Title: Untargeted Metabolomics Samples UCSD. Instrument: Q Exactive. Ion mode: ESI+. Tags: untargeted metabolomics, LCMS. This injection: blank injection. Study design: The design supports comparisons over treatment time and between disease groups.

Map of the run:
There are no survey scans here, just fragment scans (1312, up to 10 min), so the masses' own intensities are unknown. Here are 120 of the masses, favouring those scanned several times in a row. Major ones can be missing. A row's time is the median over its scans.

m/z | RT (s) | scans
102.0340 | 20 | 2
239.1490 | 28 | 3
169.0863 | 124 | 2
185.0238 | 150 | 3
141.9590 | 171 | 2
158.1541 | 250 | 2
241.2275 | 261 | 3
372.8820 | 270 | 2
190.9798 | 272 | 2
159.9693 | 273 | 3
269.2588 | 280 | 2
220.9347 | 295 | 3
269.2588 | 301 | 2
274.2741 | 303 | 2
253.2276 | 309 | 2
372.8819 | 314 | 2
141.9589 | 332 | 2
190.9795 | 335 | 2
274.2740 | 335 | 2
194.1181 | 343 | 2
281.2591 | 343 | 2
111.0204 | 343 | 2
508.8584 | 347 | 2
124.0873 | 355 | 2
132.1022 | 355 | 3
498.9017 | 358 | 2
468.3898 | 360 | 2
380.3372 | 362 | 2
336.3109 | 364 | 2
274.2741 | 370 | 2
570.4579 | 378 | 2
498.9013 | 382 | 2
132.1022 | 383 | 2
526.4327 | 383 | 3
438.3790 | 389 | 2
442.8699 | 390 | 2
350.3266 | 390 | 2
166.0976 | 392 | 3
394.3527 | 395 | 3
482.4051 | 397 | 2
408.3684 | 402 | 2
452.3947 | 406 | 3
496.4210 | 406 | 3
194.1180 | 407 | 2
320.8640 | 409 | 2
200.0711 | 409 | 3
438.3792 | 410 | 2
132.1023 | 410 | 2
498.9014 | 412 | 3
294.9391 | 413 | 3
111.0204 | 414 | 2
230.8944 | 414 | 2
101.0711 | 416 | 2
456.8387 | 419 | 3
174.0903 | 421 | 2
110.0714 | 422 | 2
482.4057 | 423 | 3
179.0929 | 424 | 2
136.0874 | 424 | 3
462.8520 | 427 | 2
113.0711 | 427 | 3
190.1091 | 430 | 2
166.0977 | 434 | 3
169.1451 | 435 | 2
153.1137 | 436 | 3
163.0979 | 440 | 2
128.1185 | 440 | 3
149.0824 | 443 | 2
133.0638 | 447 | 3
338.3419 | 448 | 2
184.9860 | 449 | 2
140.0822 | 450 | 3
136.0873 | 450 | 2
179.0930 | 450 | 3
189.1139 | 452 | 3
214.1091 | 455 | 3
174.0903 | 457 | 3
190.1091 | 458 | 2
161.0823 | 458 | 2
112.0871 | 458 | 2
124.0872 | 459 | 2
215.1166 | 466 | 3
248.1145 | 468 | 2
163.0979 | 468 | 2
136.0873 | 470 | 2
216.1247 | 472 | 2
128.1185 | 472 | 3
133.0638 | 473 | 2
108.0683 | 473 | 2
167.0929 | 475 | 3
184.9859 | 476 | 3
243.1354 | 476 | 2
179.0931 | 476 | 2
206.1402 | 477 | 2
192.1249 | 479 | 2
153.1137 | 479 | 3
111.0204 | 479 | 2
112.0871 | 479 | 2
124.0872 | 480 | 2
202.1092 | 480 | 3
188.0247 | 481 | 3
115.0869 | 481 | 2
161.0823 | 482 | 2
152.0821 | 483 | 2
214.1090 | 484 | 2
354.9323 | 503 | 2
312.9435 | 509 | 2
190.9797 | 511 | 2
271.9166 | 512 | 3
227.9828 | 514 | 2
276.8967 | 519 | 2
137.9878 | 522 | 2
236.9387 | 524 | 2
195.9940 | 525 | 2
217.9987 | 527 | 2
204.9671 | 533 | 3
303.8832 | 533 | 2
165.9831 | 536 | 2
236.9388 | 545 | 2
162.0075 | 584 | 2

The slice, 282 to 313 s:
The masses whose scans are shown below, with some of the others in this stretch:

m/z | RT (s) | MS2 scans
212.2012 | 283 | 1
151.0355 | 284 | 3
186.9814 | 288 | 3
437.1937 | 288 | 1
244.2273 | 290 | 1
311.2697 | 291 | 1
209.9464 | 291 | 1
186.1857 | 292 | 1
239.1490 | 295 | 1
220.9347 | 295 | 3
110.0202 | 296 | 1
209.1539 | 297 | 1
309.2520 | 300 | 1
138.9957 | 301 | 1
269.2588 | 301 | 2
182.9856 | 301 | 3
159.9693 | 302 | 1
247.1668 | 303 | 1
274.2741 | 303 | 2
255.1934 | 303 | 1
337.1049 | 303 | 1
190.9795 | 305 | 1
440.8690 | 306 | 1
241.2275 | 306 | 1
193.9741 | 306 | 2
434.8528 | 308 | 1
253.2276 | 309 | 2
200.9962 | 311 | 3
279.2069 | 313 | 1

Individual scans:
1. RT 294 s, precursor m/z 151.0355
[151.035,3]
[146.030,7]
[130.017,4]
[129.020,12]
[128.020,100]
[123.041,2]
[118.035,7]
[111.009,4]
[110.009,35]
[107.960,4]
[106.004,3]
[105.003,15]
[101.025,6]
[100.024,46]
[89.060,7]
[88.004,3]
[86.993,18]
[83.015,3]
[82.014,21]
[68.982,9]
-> Likely magnesium adduct ion: MgC5H7N2O2+. Confidence 0.79.

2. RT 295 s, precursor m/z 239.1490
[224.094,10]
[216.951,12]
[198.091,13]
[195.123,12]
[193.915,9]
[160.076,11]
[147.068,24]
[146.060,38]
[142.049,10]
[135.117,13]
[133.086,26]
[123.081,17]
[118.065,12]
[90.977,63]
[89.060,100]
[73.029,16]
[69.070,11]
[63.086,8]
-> [M+H]+ of C10H22O6; best candidate, uncertain: pentaethylene glycol, OCCOCCOCCOCCOCCO.

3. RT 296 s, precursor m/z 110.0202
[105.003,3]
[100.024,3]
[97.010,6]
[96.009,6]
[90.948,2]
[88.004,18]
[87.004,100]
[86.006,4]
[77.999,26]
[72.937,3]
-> Likely inorganic or metal-containing ion. Confidence 0.91.

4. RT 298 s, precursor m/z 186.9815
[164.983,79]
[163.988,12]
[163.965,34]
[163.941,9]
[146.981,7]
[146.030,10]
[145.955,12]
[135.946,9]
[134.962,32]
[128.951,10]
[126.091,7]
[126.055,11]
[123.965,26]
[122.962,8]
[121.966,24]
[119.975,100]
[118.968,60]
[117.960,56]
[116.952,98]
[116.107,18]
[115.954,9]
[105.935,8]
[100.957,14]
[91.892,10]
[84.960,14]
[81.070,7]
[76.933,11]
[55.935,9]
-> Likely inorganic or metal-containing ion. Confidence 0.80.

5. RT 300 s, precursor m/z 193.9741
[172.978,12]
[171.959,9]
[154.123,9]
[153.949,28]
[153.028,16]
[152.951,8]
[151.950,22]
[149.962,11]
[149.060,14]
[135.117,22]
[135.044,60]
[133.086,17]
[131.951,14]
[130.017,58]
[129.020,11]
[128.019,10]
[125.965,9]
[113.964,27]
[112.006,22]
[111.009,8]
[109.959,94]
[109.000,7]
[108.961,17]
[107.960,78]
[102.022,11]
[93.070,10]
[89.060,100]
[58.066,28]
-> No annotation.

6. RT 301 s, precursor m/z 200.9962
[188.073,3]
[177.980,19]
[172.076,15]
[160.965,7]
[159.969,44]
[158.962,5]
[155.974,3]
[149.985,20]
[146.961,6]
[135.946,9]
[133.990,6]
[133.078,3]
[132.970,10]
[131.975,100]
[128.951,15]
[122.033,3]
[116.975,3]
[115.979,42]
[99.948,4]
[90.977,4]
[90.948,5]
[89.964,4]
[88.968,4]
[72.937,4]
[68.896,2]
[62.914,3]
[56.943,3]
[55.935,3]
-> Likely inorganic or metal-containing ion. Confidence 0.80.

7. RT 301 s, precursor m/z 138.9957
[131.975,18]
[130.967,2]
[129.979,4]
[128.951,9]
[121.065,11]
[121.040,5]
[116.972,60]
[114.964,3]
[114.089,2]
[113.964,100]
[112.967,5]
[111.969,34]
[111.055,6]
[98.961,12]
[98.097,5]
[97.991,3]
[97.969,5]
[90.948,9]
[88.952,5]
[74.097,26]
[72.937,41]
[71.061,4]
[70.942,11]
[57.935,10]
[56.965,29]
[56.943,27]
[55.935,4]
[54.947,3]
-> Likely inorganic or metal-containing ion. Confidence 0.80.

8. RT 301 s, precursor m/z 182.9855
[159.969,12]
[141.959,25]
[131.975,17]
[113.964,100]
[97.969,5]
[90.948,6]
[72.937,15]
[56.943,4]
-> Likely inorganic or metal-containing ion. Confidence 0.80.

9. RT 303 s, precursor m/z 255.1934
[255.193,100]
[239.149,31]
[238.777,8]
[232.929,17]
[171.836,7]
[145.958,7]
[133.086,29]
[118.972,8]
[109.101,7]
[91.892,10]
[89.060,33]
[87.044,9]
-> Unassigned.

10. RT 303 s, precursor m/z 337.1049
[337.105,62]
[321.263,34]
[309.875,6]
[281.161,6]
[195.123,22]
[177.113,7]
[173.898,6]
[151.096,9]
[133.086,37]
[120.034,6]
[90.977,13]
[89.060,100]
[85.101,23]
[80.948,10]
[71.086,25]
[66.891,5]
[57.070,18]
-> Likely Diethylene glycol dibenzoate, O=C(OCCOCCOC(=O)c1ccccc1)c1ccccc1 (C18H18O5, [M+Na]+). This ion alone may not settle the call. Confidence 0.80.
Assigned peaks:
  337.105 = precursor
  85.101 = C6H13+
  71.086 = C5H11+
  57.070 = C4H9+

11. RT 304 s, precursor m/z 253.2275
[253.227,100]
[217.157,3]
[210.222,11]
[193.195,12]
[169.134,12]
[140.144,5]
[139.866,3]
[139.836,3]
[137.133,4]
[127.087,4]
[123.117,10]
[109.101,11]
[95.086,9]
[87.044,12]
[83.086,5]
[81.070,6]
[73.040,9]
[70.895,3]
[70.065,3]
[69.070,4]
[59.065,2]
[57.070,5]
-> Tentative composition C15H29N2O+. Confidence 0.81.
Structure candidates for C15H29N2O [M]+, most likely first:
  CC1(C)C2CCC(C2)C1(C)NC(=O)C[N+](C)(C)C, p=10%
  none of these, p=90%
Assigned peaks:
  253.227 = precursor
  210.222 = C14H28N+ (HNCO lost)
  193.195 = C14H25+ (CH4N2O lost)
  169.134 = C9H17N2O+ (C6H12 lost)
  140.144 = C9H18N+
  137.133 = C10H17+
  127.087 = C6H11N2O+
  123.117 = C9H15+
  109.101 = C8H13+
  95.086 = C7H11+
  83.086 = C6H11+
  81.070 = C6H9+
  73.040 = C2H5N2O+
  70.065 = C4H8N+
  69.070 = C5H9+
  57.070 = C4H9+

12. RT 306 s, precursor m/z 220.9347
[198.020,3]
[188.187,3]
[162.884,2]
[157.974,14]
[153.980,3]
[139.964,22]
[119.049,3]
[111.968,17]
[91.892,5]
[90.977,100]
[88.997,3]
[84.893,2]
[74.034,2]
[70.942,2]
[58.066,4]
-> Likely inorganic or metal-containing ion. Confidence 0.80.

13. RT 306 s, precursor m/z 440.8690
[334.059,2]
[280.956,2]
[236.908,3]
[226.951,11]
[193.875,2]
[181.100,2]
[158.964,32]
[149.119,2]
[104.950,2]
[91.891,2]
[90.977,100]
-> Likely inorganic or metal-containing ion. Confidence 0.80.

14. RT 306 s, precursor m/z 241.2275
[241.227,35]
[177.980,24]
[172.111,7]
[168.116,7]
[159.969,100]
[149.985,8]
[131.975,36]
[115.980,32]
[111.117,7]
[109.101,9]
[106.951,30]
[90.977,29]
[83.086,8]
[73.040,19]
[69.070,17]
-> Tentative composition C14H29N2O+. A better scan would help confirm this. Much of the strong signal is not assigned to this ion.

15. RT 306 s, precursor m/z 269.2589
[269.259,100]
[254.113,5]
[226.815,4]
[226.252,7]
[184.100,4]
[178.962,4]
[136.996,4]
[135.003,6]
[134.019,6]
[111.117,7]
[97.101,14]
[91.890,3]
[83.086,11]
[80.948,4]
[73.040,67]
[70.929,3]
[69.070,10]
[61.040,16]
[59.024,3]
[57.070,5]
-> Ion C16H33N2O+, likely [M+H]+ of C16H32N2O; structure open. Confidence 0.80.
Assigned peaks:
  269.259 = precursor
  111.117 = C8H15+
  97.101 = C7H13+
  83.086 = C6H11+
  73.040 = C2H5N2O+
  69.070 = C5H9+
  57.070 = C4H9+

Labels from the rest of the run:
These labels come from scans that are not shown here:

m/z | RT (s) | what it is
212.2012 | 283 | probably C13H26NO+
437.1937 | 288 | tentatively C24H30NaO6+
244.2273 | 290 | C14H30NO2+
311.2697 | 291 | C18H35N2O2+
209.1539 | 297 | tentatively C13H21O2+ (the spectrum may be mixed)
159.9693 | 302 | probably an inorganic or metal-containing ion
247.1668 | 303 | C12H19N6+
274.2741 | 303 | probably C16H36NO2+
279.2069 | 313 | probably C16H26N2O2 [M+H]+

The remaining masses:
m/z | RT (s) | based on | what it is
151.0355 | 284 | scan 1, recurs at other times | probably a magnesium adduct ion (perhaps background, or a peak's tail)
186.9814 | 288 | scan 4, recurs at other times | probably an inorganic or metal-containing ion (perhaps background, or a peak's tail)
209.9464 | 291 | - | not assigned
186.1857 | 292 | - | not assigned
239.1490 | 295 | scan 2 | tentatively pentaethylene glycol, C10H22O6 [M+H]+, usually a lab contaminant
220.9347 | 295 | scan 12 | probably an inorganic or metal-containing ion
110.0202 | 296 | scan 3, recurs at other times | probably an inorganic or metal-containing ion (perhaps background, or a peak's tail)
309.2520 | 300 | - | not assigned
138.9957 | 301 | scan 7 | probably an inorganic or metal-containing ion
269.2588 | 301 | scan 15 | probably C16H32N2O [M+H]+
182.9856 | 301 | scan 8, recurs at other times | probably an inorganic or metal-containing ion (perhaps background, or a peak's tail)
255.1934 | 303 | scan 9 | not assigned
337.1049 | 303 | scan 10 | likely Diethylene glycol dibenzoate, C18H18O5 [M+Na]+, usually a lab contaminant
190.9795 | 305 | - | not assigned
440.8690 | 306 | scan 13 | probably an inorganic or metal-containing ion
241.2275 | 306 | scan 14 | tentatively C14H29N2O+ (the spectrum may be mixed)
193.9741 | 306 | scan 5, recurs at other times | not assigned (perhaps background, or a peak's tail)
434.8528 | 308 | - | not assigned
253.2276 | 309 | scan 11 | tentatively C15H29N2O+
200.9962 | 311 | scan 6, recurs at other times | probably an inorganic or metal-containing ion (perhaps background, or a peak's tail)